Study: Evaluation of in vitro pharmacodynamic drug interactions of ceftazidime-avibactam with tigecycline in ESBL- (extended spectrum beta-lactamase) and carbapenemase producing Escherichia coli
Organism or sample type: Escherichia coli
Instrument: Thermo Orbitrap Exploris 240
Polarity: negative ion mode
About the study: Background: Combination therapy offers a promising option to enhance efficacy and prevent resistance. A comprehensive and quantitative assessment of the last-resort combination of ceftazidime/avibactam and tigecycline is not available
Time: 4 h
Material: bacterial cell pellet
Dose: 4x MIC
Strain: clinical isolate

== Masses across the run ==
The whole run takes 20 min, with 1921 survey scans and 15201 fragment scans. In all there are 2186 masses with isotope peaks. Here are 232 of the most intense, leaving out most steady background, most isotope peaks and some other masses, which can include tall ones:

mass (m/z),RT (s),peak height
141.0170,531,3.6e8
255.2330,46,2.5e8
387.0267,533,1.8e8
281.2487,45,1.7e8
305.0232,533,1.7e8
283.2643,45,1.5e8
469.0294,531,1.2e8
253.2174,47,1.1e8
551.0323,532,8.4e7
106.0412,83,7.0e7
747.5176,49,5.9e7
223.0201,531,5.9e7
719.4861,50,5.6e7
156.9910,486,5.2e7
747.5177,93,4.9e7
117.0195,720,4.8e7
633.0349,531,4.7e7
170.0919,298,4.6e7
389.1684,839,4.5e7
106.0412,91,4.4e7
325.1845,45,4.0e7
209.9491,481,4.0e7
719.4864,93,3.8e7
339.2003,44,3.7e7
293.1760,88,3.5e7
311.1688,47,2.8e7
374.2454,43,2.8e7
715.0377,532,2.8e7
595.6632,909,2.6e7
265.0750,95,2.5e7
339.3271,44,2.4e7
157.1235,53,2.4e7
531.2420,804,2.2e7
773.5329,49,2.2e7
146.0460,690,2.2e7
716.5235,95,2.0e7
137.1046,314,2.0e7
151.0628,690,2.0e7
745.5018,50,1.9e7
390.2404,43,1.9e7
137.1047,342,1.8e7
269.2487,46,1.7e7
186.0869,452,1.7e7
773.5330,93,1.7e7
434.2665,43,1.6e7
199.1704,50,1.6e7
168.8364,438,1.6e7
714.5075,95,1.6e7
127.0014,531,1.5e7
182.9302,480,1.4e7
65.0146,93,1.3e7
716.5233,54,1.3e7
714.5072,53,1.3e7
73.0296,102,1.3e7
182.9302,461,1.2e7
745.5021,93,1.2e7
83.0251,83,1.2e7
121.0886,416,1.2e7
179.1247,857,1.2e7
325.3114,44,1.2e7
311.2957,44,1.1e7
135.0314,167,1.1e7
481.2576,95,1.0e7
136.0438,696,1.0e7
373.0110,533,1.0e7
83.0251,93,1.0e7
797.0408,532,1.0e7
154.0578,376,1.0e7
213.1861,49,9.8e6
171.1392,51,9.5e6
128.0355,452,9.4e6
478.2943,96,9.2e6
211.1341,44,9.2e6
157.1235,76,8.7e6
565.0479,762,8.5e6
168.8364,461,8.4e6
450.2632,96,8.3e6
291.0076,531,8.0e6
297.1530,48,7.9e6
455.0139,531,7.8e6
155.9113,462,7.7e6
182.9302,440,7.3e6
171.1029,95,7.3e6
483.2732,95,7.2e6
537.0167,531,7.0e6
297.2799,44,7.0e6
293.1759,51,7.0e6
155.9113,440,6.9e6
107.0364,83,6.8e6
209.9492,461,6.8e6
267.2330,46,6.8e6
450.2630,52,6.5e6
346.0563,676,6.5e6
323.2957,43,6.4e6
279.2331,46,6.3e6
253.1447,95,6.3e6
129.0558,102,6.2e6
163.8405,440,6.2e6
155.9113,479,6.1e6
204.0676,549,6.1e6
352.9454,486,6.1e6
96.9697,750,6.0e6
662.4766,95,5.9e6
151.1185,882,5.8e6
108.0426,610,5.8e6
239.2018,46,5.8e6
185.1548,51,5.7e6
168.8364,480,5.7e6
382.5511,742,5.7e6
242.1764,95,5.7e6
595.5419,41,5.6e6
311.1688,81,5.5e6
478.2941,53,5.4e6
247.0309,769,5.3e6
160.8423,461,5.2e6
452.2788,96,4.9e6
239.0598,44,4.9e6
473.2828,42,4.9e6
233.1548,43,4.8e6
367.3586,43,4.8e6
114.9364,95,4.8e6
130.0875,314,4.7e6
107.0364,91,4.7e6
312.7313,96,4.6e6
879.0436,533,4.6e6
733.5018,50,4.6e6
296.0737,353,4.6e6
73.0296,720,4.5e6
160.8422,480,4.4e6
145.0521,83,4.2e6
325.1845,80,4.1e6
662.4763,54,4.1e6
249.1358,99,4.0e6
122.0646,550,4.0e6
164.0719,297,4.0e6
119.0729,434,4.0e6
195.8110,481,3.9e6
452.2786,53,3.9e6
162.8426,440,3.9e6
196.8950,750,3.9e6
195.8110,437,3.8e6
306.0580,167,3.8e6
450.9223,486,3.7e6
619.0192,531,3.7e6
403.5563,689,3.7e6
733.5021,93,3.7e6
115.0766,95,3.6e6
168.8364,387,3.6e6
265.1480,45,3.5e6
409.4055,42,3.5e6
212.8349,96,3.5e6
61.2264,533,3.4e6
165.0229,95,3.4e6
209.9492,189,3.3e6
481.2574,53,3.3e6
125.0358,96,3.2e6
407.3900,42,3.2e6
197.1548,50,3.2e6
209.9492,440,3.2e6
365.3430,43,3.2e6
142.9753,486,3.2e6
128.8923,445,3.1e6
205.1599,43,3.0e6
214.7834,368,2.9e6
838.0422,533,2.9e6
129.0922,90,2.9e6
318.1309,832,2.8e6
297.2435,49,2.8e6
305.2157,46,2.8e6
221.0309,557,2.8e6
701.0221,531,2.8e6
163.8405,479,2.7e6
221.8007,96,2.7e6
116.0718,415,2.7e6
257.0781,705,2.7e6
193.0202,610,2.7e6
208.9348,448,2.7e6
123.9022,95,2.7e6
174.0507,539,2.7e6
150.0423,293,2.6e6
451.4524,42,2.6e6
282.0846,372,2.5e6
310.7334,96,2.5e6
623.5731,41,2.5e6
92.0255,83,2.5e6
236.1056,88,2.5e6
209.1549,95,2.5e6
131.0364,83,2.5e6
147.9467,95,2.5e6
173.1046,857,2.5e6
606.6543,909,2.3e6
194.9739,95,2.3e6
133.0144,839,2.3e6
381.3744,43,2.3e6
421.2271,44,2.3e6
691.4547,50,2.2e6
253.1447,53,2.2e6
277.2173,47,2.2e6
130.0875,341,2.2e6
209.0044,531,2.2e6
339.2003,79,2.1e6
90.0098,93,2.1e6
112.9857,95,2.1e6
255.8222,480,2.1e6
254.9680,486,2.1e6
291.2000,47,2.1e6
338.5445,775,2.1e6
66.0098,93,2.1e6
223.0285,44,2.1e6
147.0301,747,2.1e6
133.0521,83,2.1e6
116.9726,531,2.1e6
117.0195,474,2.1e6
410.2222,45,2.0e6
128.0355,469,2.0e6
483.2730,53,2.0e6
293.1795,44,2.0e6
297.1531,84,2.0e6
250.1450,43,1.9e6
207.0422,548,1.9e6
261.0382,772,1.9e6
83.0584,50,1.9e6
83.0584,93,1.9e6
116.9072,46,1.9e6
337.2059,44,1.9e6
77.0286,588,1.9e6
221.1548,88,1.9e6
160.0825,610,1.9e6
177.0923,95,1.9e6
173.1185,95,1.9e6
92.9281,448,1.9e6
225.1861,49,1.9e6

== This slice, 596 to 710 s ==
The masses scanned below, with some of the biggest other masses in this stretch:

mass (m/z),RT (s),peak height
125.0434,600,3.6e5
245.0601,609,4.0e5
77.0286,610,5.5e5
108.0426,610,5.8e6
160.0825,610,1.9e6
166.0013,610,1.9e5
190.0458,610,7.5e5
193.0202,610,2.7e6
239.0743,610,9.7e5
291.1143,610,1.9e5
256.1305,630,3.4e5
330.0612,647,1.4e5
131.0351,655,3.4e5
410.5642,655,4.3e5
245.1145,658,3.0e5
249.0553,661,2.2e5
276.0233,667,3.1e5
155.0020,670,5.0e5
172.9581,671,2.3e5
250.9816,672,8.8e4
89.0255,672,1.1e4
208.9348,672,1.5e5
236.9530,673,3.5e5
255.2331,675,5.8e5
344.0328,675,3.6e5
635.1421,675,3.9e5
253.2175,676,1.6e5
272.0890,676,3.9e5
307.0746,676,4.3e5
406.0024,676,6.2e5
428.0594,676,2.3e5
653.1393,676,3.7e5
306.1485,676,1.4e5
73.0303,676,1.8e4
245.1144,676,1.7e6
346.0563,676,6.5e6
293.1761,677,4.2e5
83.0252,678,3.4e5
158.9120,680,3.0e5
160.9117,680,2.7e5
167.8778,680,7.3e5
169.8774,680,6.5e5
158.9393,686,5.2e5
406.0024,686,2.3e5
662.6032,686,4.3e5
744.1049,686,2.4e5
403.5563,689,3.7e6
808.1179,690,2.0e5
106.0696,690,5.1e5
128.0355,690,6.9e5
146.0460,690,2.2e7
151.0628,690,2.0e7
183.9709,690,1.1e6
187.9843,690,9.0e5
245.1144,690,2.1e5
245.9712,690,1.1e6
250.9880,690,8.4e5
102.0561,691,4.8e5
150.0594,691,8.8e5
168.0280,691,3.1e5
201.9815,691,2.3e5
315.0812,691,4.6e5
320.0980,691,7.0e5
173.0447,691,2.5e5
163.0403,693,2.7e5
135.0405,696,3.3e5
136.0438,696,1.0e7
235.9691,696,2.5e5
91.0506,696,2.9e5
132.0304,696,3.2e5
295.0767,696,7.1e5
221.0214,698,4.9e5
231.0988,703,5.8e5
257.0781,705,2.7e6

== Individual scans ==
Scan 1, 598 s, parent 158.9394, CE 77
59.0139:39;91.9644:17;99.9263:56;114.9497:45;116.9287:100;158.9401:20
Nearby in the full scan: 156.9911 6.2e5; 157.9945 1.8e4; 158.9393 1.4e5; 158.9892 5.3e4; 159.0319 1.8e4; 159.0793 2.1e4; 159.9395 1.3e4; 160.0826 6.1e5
Likely inorganic or metal-containing ion.

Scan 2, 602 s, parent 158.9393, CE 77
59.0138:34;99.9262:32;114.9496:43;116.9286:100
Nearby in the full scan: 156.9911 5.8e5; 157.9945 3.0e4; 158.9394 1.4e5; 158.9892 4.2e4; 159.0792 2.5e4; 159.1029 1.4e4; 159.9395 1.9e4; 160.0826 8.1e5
Likely inorganic or metal-containing ion.

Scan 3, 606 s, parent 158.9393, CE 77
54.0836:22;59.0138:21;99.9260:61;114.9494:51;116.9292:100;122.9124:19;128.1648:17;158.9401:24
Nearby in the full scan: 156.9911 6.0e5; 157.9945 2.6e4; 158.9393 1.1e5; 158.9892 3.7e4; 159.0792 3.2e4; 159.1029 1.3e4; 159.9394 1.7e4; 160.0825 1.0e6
Likely inorganic or metal-containing ion.

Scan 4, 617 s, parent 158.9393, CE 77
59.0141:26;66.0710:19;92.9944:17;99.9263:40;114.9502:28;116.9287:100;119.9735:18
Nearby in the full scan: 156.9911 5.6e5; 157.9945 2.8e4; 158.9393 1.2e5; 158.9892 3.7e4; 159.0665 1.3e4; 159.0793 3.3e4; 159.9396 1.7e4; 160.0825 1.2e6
Likely inorganic or metal-containing ion.

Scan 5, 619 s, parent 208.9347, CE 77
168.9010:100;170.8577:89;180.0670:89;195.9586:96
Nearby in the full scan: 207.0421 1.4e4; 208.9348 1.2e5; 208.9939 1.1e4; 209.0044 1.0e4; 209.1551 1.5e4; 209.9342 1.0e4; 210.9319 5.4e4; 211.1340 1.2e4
Likely inorganic or metal-containing ion.

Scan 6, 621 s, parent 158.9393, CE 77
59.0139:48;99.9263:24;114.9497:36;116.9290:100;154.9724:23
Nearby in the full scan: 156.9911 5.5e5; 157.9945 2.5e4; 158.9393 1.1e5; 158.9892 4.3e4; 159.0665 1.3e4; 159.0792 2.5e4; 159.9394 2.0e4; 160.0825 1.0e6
Likely inorganic or metal-containing ion.

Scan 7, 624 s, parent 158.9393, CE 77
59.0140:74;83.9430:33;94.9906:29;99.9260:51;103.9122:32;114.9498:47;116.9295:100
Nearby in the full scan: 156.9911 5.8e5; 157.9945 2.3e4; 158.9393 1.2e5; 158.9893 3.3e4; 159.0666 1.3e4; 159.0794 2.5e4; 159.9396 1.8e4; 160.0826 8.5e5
Likely inorganic or metal-containing ion.

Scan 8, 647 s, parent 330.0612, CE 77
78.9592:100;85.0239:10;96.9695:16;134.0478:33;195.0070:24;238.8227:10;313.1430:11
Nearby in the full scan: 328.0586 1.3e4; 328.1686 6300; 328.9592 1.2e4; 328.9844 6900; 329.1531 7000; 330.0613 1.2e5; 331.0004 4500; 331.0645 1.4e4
The ion is C10H13N5O6P-. Class: Purine nucleotides.
Fragment ions: m/z 78.9592 O3P-; m/z 96.9695 H2O4P-; m/z 134.0478 C5H4N5-

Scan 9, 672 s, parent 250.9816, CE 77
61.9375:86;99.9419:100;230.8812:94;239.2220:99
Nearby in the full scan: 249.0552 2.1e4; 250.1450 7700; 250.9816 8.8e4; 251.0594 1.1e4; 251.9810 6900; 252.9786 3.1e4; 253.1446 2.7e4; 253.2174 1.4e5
Likely inorganic or metal-containing ion.

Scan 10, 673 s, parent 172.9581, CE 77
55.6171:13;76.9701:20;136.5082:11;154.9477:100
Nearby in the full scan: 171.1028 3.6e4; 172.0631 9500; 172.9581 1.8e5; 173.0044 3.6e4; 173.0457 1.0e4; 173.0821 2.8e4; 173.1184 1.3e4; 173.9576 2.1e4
Ion formula probably C2H5O5S2-. A better scan would help confirm this.
Fragment ions: m/z 76.9701 CHO2S- loss of CH4O3S; m/z 154.9477 C2H3O4S2- loss of H2O

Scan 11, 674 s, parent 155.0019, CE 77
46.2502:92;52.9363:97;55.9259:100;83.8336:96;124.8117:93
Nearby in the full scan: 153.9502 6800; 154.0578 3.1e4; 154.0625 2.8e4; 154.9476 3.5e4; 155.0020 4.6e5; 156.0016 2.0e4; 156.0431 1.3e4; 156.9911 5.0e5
Ion formula probably C3H7O5S-. A better scan would help confirm this. Some main peaks are unassigned, so the spectrum may be mixed.

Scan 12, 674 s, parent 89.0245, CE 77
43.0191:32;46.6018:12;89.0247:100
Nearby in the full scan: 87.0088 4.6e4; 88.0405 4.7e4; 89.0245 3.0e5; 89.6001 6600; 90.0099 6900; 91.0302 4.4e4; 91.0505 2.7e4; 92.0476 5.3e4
The ion is C3H5O3-. A better scan would help confirm this.
Fragment ions: m/z 43.0191 C2H3O- loss of CH2O2; m/z 89.0247 C3H5O3- precursor

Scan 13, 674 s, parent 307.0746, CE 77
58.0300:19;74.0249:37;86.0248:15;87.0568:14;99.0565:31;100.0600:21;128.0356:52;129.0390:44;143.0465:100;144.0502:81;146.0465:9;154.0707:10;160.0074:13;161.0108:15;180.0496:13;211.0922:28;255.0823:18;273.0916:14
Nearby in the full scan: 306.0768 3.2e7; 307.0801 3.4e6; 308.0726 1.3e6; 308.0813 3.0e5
No confident formula. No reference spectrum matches. The spectrum may be mixed.

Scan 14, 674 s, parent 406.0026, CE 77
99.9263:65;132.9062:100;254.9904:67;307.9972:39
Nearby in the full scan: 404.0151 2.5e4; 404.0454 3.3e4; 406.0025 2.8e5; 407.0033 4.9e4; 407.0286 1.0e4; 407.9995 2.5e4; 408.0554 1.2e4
Likely inorganic or metal-containing ion. A better scan would help confirm this.

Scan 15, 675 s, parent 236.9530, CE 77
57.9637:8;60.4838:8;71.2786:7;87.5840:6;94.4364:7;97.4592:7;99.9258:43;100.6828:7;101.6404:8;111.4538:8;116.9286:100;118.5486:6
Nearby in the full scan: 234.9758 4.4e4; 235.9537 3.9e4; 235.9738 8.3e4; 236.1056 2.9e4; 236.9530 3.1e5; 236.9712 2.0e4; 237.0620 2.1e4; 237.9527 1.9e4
Likely inorganic or metal-containing ion. A better scan would help confirm this.

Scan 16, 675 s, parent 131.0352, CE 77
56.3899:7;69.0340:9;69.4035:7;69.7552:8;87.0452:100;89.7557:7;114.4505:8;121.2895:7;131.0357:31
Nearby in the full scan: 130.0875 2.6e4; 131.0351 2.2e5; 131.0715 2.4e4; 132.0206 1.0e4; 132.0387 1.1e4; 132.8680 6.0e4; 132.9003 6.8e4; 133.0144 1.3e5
The ion is C5H7O4-.
Fragment ions: m/z 69.0340 C4H5O- loss of CH2O3; m/z 87.0452 C4H7O2- loss of CO2; m/z 131.0357 C5H7O4- precursor

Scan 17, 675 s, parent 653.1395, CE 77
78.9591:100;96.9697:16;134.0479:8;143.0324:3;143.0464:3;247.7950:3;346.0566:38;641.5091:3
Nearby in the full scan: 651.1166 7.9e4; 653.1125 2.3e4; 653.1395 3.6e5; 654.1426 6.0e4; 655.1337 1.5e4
No confident formula. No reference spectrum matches.

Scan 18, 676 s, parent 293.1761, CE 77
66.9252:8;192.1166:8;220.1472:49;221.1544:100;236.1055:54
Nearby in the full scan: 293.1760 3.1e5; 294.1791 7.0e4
Candidate ion formulas, none certain: C17H25O4-, score 0.88. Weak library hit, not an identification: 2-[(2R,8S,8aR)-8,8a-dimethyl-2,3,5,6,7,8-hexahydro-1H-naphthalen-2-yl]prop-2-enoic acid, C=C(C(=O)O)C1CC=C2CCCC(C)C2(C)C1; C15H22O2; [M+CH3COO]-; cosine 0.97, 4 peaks.

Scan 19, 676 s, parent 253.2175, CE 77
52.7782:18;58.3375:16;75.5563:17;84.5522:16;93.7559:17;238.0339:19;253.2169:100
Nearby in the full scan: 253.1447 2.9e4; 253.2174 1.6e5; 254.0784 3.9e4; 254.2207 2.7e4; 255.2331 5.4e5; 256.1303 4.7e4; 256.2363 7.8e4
The ion is C16H29O2-. A better scan would help confirm this. Some main peaks are unassigned, so the spectrum may be mixed.

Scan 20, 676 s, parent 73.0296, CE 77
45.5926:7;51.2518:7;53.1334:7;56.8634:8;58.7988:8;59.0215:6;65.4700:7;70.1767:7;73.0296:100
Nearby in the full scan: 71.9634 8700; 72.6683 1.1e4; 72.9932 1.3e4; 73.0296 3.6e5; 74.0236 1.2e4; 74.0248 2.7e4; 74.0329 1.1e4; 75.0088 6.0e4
Ion formula probably C3H5O2-. A better scan would help confirm this.

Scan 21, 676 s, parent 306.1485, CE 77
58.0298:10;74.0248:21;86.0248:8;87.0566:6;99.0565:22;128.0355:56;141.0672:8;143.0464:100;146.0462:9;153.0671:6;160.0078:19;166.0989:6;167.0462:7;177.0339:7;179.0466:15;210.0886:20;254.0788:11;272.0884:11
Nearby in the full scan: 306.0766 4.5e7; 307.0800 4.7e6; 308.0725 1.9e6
No confident formula. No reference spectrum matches. The spectrum may be mixed.

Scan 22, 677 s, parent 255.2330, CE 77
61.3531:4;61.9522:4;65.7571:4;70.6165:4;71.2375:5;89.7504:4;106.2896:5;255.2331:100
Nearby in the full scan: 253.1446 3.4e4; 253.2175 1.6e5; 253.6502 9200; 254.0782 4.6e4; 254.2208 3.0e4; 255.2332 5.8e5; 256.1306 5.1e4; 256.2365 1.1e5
The ion is C16H31O2-. A better scan would help confirm this.

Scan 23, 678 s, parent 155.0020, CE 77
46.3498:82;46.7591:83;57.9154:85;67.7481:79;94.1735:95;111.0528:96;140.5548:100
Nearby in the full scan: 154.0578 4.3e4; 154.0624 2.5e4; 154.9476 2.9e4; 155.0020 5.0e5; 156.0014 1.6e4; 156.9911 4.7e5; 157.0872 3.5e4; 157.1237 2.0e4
Ion formula probably C3H7O5S-. A better scan would help confirm this. Some main peaks are unassigned, so the spectrum may be mixed.

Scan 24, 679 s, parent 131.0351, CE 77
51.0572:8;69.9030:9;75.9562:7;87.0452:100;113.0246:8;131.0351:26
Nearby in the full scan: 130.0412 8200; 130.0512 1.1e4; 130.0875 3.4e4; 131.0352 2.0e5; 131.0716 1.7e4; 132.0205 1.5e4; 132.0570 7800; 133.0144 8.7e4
The ion is C5H7O4-.
Fragment ions: m/z 87.0452 C4H7O2- loss of CO2; m/z 113.0246 C5H5O3- loss of H2O; m/z 131.0351 C5H7O4- precursor

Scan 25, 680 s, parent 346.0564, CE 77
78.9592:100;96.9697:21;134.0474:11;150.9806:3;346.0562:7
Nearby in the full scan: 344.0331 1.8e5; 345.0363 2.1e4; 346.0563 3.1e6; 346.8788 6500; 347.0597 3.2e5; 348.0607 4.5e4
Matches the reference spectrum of adenosine 5'-monophosphate. Formula C10H14N5O7P, ion [M-H]-, structure Nc1ncnc2c1ncn2C1OC(COP(=O)(O)O)C(O)C1O. The spectrum does not separate it from 3'-AMP (Nc1ncnc2c1ncn2C1OC(CO)C(OP(=O)(O)O)C1O). (Nucleosides, nucleotides, and analogues > Purine nucleotides).
Fragment ions: m/z 78.9592 O3P-; m/z 96.9697 H2O4P-; m/z 134.0474 C5H4N5-; m/z 150.9806 C3H4O5P-; m/z 346.0562 C10H13N5O7P- precursor

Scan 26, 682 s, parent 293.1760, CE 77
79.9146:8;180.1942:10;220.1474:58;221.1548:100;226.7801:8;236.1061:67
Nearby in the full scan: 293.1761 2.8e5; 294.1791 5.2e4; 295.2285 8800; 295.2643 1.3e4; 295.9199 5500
The ion is best explained as C17H25O4-.
Fragment ions: m/z 220.1474 C14H20O2-•; m/z 221.1548 C14H21O2- loss of C3H4O2; m/z 236.1061 C13H16O4-•

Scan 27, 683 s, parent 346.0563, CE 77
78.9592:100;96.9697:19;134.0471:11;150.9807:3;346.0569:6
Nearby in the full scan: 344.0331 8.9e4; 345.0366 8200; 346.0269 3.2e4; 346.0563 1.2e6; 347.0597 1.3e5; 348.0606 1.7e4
C10H14N5O7P, seen as [M-H]-. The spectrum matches adenosine 5'-monophosphate, Nc1ncnc2c1ncn2C1OC(COP(=O)(O)O)C(O)C1O (MSI level 2). Ambiguous: 3'-AMP (Nc1ncnc2c1ncn2C1OC(CO)C(OP(=O)(O)O)C1O) fits too. Belongs to Nucleosides, nucleotides, and analogues > Purine nucleotides.
Fragment ions: m/z 78.9592 O3P-; m/z 96.9697 H2O4P-; m/z 134.0471 C5H4N5-; m/z 346.0569 C10H13N5O7P- precursor

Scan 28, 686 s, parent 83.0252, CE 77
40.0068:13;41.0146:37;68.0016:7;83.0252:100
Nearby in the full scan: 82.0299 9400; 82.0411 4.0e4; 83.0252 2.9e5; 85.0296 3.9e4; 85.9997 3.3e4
Likely formula C3H4N2O ([M-H]-, ion C3H3N2O-).
Fragment ions: m/z 68.0016 C2N2O-•; m/z 83.0252 C3H3N2O- precursor
Ranked candidates for C3H4N2O [M-H]-: N-cyanoacetamide, CC(=O)NC#N, p=0.43; other, p=0.57

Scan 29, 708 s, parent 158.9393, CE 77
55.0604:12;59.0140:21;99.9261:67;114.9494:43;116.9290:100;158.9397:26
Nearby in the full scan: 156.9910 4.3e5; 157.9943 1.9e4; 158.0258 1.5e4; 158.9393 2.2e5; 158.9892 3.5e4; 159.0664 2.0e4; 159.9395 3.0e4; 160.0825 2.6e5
Likely inorganic or metal-containing ion.

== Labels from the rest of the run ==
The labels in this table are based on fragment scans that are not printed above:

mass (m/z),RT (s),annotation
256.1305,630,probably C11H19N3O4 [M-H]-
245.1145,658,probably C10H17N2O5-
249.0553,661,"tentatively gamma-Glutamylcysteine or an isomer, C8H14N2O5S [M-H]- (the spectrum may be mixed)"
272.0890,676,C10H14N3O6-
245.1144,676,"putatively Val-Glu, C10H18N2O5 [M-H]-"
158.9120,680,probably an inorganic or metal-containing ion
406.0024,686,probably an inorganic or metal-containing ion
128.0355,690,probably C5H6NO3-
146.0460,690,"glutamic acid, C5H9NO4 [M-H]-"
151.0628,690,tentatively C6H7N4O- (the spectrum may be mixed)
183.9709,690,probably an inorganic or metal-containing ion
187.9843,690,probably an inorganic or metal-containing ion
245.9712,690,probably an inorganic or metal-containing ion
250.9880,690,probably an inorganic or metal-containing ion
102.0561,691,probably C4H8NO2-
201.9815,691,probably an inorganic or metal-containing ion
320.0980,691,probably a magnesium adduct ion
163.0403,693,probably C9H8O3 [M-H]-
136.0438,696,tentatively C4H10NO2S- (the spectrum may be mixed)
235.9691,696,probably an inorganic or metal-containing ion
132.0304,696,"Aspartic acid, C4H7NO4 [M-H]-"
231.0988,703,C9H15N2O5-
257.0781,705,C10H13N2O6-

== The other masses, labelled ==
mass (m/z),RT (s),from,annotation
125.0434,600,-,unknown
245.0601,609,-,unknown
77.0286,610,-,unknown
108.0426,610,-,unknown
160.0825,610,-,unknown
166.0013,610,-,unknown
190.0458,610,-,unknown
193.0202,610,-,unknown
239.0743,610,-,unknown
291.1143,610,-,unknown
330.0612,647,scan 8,C10H13N5O6P-
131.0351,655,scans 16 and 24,C5H7O4-
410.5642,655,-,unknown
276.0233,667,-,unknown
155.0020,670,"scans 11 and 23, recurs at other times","tentatively C3H7O5S- (the spectrum may be mixed) (perhaps background, or a peak's tail)"
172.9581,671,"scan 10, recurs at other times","tentatively C2H5O5S2- (perhaps background, or a peak's tail)"
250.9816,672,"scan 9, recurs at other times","probably an inorganic or metal-containing ion (perhaps background, or a peak's tail)"
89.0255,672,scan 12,probably C3H5O3-
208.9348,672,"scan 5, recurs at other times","probably an inorganic or metal-containing ion (perhaps background, or a peak's tail)"
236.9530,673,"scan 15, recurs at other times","probably an inorganic or metal-containing ion (perhaps background, or a peak's tail)"
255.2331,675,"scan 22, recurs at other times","probably C16H31O2- (perhaps background, or a peak's tail)"
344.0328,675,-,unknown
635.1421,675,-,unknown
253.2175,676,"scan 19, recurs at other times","probably C16H29O2- (the spectrum may be mixed) (perhaps background, or a peak's tail)"
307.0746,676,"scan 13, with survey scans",probably an isotope peak of 306.0767
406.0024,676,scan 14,probably an inorganic or metal-containing ion
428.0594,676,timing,probably [M-H+CH3COONa]- of the molecule that gives 346.0563 (putatively adenosine 5'-monophosphate or an isomer)
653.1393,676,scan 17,unknown
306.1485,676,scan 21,unknown
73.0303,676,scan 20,tentatively C3H5O2-
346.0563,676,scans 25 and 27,"putatively adenosine 5'-monophosphate or an isomer, C10H14N5O7P [M-H]-"
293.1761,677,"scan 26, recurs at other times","C17H25O4- (perhaps background, or a peak's tail)"
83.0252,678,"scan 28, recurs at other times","probably C3H4N2O [M-H]- (perhaps background, or a peak's tail)"
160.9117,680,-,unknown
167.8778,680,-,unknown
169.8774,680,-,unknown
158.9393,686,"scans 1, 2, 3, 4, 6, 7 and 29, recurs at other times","probably an inorganic or metal-containing ion (perhaps background, or a peak's tail)"
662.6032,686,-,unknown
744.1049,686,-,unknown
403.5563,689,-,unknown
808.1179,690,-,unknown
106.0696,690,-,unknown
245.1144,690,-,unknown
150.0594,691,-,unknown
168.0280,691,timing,probably [M+Na-2H]- of the molecule that gives 146.0460 (glutamic acid)
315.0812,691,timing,probably [2M+Na-2H]- of the molecule that gives 146.0460 (glutamic acid)
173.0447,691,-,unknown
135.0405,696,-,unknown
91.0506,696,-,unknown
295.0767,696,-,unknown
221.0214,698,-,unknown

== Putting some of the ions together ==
- At 676 s, 2 masses probably come from one molecule, putatively adenosine 5'-monophosphate or an isomer (C10H14N5O7P): 346.0563 [M-H]- and 428.0594 [M-H+CH3COONa]-.
- At 690 s, 3 masses probably come from one molecule, glutamic acid (C5H9NO4): 146.0460 [M-H]-, 168.0280 [M+Na-2H]- and 315.0812 [2M+Na-2H]-.